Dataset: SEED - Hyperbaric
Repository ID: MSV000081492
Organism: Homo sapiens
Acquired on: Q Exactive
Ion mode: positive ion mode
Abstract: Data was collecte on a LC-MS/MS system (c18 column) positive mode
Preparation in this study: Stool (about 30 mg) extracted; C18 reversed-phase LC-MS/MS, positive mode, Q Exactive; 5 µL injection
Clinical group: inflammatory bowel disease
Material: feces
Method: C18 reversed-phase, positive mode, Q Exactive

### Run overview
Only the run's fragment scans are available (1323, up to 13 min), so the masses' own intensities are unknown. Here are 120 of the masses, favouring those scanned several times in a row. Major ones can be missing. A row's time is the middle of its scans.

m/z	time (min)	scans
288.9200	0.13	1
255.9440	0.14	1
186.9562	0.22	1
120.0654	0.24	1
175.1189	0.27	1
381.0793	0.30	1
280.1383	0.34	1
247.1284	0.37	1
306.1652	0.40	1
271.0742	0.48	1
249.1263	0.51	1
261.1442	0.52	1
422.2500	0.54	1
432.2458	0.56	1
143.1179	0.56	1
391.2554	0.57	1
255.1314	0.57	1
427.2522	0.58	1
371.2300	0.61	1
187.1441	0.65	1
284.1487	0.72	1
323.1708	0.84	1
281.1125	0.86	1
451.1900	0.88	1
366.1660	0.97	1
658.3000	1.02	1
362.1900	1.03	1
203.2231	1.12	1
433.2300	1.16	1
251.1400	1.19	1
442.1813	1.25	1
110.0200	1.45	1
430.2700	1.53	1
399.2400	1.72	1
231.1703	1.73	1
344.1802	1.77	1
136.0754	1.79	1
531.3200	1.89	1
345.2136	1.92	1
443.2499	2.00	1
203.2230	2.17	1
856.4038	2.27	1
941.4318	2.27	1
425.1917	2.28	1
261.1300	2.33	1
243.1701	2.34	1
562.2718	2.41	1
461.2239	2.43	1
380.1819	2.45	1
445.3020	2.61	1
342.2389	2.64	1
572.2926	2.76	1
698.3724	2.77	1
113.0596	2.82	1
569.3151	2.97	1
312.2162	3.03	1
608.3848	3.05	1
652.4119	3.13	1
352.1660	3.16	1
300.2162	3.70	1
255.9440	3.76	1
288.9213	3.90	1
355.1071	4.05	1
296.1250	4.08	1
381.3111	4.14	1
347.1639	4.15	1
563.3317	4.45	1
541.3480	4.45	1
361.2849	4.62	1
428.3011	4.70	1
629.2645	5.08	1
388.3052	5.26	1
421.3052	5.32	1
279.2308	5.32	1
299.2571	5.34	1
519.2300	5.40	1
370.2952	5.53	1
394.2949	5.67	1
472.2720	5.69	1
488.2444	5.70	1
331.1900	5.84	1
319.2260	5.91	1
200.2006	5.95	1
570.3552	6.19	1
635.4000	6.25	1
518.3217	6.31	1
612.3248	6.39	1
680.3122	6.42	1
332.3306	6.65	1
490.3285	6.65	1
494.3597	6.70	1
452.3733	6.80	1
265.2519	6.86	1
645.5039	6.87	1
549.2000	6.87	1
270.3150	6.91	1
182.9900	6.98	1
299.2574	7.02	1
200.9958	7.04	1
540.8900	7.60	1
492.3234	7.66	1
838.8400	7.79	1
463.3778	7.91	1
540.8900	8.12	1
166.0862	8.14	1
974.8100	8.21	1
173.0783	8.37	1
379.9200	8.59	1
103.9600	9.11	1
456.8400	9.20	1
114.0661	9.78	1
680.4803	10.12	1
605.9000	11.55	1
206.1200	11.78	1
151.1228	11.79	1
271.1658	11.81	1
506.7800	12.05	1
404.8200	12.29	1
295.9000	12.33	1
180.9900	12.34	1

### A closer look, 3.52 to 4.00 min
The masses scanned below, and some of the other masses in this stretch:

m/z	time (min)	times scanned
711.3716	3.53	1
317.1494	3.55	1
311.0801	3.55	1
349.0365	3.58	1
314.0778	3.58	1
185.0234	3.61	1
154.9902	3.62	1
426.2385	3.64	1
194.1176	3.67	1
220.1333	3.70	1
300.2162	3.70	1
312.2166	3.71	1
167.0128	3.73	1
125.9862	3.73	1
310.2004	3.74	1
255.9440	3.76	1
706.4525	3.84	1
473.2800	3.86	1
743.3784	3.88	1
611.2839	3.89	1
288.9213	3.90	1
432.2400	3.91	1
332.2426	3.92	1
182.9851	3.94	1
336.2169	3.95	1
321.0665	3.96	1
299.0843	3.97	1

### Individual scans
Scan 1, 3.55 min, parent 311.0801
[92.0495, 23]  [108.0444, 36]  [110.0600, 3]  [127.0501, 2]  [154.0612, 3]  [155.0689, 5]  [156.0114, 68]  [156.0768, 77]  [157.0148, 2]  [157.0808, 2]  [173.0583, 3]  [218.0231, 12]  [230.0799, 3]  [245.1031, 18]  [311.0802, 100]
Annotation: C12H14N4O4S, seen as [M+H]+. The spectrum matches Sulfadimethoxine, COc1cc(NS(=O)(=O)c2ccc(N)cc2)nc(OC)n1 (MSI level 2). Alternative with the same formula: Sulfadoxine (COc1ncnc(NS(=O)(=O)c2ccc(N)cc2)c1OC). Compound class: Benzenoids > Benzene and substituted derivatives.
Assigned peaks: m/z 92.0495 C6H6N+; m/z 108.0444 C6H6NO+; m/z 110.0600 C6H8NO+; m/z 127.0501 C5H7N2O2+; m/z 154.0612 C6H8N3O2+; m/z 156.0114 C6H6NO2S+; m/z 156.0768 C6H10N3O2+; m/z 218.0231 C6H8N3O4S+ (loss of C6H7N); m/z 245.1031 C12H13N4O2+ (loss of H2O2S); m/z 311.0802 precursor

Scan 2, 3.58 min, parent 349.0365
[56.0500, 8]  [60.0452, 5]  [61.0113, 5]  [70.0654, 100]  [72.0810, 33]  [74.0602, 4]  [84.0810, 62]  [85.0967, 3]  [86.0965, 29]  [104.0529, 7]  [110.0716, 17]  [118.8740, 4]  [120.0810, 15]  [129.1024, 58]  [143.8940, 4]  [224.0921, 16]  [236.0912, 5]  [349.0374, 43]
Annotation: Appears at about the same time as scan 1, and together they fit one molecule, C12H14N4O4S, as [M+H]+ there and [M+K]+ here. [M+K]+ of C12H14N4O4S, probably Sulfadimethoxine, COc1cc(NS(=O)(=O)c2ccc(N)cc2)nc(OC)n1. (p = 0.73). Likely class: Benzene and substituted derivatives. This ion alone may not settle the call.
Assigned peaks: m/z 56.0500 C3H6N+; m/z 60.0452 C2H6NO+; m/z 61.0113 C2H5S+; m/z 70.0654 C4H8N+; m/z 72.0810 C4H10N+; m/z 84.0810 C5H10N+; m/z 104.0529 C4H10NS+; m/z 110.0716 C5H8N3+; m/z 120.0810 C8H10N+; m/z 224.0921 C11H14NO4+; m/z 349.0374 precursor

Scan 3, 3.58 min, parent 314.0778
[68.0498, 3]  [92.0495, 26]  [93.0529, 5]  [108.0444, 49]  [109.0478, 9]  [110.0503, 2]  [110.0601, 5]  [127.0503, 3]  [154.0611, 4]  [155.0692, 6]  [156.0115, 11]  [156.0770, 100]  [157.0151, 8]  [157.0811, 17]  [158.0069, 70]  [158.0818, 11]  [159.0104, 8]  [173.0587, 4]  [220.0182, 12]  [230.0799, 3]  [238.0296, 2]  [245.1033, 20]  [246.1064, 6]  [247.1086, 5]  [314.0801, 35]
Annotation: By mass alone: 158.0818 C7H12NO3+, 156.0770 C6H10N3O2+, 108.0444 C6H6NO+, 92.0495 C6H6N+. No confident formula. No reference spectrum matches.

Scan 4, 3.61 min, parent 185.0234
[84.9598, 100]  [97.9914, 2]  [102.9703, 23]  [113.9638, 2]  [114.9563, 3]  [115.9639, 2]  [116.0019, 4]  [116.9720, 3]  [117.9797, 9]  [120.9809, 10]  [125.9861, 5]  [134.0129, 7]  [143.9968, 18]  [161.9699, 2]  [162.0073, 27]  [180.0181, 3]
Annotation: Probably not a sample metabolite as such: calcium adduct ion, CaC5H9N2O3+. (p = 0.93)

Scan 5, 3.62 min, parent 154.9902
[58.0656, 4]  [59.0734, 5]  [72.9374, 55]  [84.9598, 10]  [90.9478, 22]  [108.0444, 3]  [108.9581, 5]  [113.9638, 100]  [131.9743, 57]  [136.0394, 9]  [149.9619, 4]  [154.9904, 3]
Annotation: Likely inorganic or metal-containing ion. (p = 0.80)

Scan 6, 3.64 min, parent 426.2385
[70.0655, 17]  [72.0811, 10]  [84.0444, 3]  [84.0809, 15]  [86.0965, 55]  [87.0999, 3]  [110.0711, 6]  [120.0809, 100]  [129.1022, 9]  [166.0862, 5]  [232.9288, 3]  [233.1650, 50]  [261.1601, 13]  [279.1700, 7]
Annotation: Likely formula C24H31N3O4 ([M+H]+, ion C24H32N3O4+). (p = 0.98). Likely class: Polypeptides.
Ranked candidates for C24H31N3O4 [M+H]+: Phe-Leu-Phe, CC(C)CC(NC(=O)C(N)Cc1ccccc1)C(=O)NC(Cc1ccccc1)C(=O)O 25%; Leu-Phe-Phe, CC(C)CC(N)C(=O)NC(Cc1ccccc1)C(=O)NC(Cc1ccccc1)C(=O)O 14%; Phe-Phe-Leu, CC(C)CC(NC(=O)C(Cc1ccccc1)NC(=O)C(N)Cc1ccccc1)C(=O)O 4%; Phe-Ile-Phe, CCC(C)C(NC(=O)C(N)Cc1ccccc1)C(=O)NC(Cc1ccccc1)C(=O)O 3%; not listed 54%
Assigned peaks: m/z 70.0655 C4H8N+; m/z 72.0811 C4H10N+; m/z 84.0809 C5H10N+; m/z 86.0965 C5H12N+; m/z 110.0711 C5H8N3+; m/z 120.0809 C8H10N+; m/z 129.1022 C6H13N2O+; m/z 166.0862 C9H12NO2+; m/z 233.1650 C14H21N2O+; m/z 261.1601 C15H21N2O2+; m/z 279.1700 C15H23N2O3+

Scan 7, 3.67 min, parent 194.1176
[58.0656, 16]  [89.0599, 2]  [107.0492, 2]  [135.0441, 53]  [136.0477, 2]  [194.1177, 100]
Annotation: Tentatively (4-carboxyphenyl)methyl-trimethylazanium, C[N+](C)(C)Cc1ccc(C(=O)O)cc1 (C11H16NO2, [M]+). (p = 0.58).
Ranked candidates for C11H16NO2 [M]+: (4-carboxyphenyl)methyl-trimethylazanium, C[N+](C)(C)Cc1ccc(C(=O)O)cc1 58%; (3-carboxyphenyl)methyl-trimethylazanium, C[N+](C)(C)Cc1cccc(C(=O)O)c1 6%; not listed 36%
Assigned peaks: m/z 58.0656 C3H8N+; m/z 107.0492 C7H7O+ (loss of C4H9NO); m/z 135.0441 C8H7O2+ (loss of C3H9N); m/z 194.1177 precursor

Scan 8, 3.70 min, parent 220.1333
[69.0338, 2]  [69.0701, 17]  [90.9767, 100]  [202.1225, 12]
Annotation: Ion formula C13H18NO2+; adduct and structure open. A better scan would help confirm this. Much of the strong signal is not assigned to this ion.

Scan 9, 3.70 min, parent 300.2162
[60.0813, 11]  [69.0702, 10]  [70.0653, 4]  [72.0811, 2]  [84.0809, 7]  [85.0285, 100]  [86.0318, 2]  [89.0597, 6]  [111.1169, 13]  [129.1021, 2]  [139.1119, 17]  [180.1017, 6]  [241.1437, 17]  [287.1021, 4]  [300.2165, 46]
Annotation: CAR 9:1, C16H29NO4, [M+H]+; acylcarnitine by its class-specific fragments. The chain is known only by its carbons and double bonds.
Assigned peaks: m/z 60.0813 C3H10N+; m/z 69.0702 C5H9+; m/z 84.0809 C5H10N+; m/z 85.0285 C4H5O2+; m/z 111.1169 C8H15+; m/z 139.1119 C9H15O+; m/z 241.1437 C13H21O4+ (loss of C3H9N); m/z 300.2165 precursor

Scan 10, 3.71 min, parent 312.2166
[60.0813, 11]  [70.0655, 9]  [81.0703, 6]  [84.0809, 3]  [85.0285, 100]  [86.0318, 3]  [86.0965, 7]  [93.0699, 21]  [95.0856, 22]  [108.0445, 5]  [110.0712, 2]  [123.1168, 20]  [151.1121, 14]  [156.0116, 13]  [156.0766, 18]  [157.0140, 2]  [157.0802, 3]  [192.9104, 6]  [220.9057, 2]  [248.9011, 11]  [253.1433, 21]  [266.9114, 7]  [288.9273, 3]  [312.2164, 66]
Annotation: Level 3: CAR 10:2 | C17H29NO4 | [M+H]+.
Assigned peaks: m/z 60.0813 C3H10N+; m/z 70.0655 C4H8N+; m/z 81.0703 C6H9+; m/z 85.0285 C4H5O2+; m/z 86.0965 C5H12N+; m/z 93.0699 C7H9+; m/z 95.0856 C7H11+; m/z 108.0445 C6H6NO+; m/z 123.1168 C9H15+; m/z 151.1121 C10H15O+; m/z 253.1433 C14H21O4+ (loss of C3H9N); m/z 312.2164 precursor

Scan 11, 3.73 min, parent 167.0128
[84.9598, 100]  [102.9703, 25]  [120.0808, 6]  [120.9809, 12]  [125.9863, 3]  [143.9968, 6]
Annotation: Likely inorganic or metal-containing ion. (p = 0.80)

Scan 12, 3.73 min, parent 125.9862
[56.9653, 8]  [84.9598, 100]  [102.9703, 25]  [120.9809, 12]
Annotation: Probably not a sample metabolite as such: calcium adduct ion, CaC3H4NO2+. (p = 0.65)

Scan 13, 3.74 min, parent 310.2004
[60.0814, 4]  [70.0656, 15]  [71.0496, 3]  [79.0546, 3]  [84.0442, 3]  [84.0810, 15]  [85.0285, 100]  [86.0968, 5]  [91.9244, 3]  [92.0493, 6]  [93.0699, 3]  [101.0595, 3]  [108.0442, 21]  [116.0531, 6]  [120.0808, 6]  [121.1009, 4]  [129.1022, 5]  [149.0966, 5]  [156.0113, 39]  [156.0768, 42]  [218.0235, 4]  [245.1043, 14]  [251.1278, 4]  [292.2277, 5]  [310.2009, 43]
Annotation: [M+H]+ of CAR 10:3, C17H27NO4 (rule-based lipid annotation).
Assigned peaks: m/z 60.0814 C3H10N+; m/z 70.0656 C4H8N+; m/z 84.0810 C5H10N+; m/z 85.0285 C4H5O2+; m/z 86.0968 C5H12N+; m/z 92.0493 C6H6N+; m/z 108.0442 C6H6NO+; m/z 120.0808 C8H10N+; m/z 149.0966 C10H13O+; m/z 310.2009 precursor

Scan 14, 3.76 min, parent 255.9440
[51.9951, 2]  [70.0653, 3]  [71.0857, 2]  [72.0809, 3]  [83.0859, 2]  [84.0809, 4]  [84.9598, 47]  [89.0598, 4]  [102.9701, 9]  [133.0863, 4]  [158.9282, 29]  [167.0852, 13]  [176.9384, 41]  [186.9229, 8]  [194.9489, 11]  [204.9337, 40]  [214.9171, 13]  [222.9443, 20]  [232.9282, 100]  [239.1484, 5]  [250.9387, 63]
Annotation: Likely inorganic or metal-containing ion. (p = 0.80)

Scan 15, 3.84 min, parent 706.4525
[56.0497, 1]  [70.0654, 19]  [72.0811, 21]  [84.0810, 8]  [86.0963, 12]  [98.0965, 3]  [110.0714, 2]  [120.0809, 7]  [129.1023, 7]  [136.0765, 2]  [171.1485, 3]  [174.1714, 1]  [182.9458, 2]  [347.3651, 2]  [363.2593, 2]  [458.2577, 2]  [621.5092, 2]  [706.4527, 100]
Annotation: By mass alone: 174.1714 C7H20N5+, 129.1023 C6H13N2O+, 120.0809 C8H10N+, 110.0714 C5H8N3+, 98.0965 C6H12N+, 86.0963 C5H12N+, 84.0810 C5H10N+, 72.0811 C4H10N+, 70.0654 C4H8N+, 56.0497 C3H6N+. Commonly read as 120.0809 (phenylalanine immonium), 86.0963 (leucine or isoleucine immonium), 84.0810 (lysine or pipecolate immonium), though other structures fit. No confident formula. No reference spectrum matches.

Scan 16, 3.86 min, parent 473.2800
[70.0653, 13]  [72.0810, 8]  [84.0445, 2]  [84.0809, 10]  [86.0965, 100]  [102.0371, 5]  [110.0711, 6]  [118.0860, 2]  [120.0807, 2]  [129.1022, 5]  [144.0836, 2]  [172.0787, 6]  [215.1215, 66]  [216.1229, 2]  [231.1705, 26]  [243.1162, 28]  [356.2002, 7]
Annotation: By mass alone: 129.1022 C6H13N2O+, 110.0711 C5H8N3+, 86.0965 C5H12N+, 84.0809 C5H10N+, 72.0810 C4H10N+, 70.0653 C4H8N+. Commonly read as 86.0965 (leucine or isoleucine immonium), though other structures fit. No confident formula. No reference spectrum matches.

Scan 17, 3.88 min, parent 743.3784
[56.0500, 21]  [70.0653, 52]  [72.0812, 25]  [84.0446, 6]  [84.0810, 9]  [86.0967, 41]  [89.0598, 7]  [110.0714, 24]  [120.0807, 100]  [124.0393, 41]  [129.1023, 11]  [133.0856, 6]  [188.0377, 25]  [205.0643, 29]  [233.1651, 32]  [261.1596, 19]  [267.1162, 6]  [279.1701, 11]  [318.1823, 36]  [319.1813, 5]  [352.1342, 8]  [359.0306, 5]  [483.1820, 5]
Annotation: By mass alone: 129.1023 C6H13N2O+, 124.0393 C6H6NO2+, 120.0807 C8H10N+, 110.0714 C5H8N3+, 89.0598 C4H9O2+, 86.0967 C5H12N+, 84.0810 C5H10N+, 84.0446 C4H6NO+, 72.0812 C4H10N+, 70.0653 C4H8N+, 56.0500 C3H6N+. Commonly read as 120.0807 (phenylalanine immonium), 110.0714 (histidine immonium), 86.0967 (leucine or isoleucine immonium), though other structures fit. No confident formula. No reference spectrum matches.

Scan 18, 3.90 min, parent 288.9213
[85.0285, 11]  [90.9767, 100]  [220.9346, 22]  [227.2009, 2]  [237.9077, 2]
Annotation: Likely inorganic or metal-containing ion. (p = 0.80)

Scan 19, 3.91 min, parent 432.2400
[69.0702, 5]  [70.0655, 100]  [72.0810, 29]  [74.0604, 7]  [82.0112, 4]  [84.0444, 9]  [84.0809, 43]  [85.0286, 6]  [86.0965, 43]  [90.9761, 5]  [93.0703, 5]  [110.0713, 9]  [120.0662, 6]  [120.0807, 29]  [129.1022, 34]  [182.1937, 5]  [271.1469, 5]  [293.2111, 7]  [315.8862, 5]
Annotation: Best ion formula, uncertain: C21H38NO6S+. A better scan would help confirm this. (p = 0.69).
Assigned peaks: m/z 69.0702 C5H9+; m/z 70.0655 C4H8N+; m/z 72.0810 C4H10N+; m/z 74.0604 C3H8NO+; m/z 84.0444 C4H6NO+; m/z 84.0809 C5H10N+; m/z 85.0286 C4H5O2+; m/z 86.0965 C5H12N+; m/z 93.0703 C7H9+; m/z 120.0662 C4H10NO3+; m/z 120.0807 C8H10N+; m/z 293.2111 C18H29O3+

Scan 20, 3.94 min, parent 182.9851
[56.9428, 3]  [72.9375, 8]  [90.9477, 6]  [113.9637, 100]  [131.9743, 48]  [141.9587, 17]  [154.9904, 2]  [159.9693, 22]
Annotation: Likely inorganic or metal-containing ion. (p = 0.80)

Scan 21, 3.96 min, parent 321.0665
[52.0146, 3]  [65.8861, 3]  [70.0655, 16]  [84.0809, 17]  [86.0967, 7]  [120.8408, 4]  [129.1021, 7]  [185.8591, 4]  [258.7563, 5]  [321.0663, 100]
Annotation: Ion formula C16H14N2NaO2S+; adduct and structure open. This ion alone may not settle the call.

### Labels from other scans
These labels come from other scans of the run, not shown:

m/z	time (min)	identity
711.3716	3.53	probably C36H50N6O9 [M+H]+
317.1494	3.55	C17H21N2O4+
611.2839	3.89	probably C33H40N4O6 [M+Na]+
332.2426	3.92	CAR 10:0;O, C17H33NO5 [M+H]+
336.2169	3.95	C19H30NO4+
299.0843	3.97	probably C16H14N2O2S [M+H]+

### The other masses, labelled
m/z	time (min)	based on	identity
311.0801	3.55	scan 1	putatively Sulfadimethoxine or an isomer, C12H14N4O4S [M+H]+, often an added standard
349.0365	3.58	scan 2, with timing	probably [M+K]+ of the molecule that gives 311.0801 (putatively Sulfadimethoxine or an isomer), often an added standard
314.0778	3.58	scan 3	no label
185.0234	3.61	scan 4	probably a calcium adduct ion
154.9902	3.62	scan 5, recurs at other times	probably an inorganic or metal-containing ion (perhaps background, or a peak's tail)
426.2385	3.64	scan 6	probably C24H31N3O4 [M+H]+
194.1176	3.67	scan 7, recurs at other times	tentatively (4-carboxyphenyl)methyl-trimethylazanium, C11H16NO2 [M]+, usually a lab contaminant (perhaps background, or a peak's tail)
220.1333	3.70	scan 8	probably C13H18NO2+ (the spectrum may be mixed)
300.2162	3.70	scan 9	CAR 9:1, C16H29NO4 [M+H]+
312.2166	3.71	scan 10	CAR 10:2, C17H29NO4 [M+H]+
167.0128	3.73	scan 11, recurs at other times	probably an inorganic or metal-containing ion (perhaps background, or a peak's tail)
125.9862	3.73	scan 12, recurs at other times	probably a calcium adduct ion (perhaps background, or a peak's tail)
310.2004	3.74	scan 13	CAR 10:3, C17H27NO4 [M+H]+
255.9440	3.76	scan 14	probably an inorganic or metal-containing ion
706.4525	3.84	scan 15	no label
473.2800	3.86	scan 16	no label
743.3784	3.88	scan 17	no label
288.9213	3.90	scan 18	probably an inorganic or metal-containing ion
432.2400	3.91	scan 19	tentatively C21H38NO6S+
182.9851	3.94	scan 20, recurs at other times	probably an inorganic or metal-containing ion (perhaps background, or a peak's tail)
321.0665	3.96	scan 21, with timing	probably [M+Na]+ of the molecule that gives 299.0843 (C16H14N2O2S)

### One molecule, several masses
- At 3.55 min, 2 masses probably come from one molecule, putatively Sulfadimethoxine or an isomer (C12H14N4O4S), often an added standard: 311.0801 [M+H]+ and 349.0365 [M+K]+.
- At 3.97 min, 2 masses probably come from one molecule, C16H14N2O2S: 299.0843 [M+H]+ and 321.0665 [M+Na]+.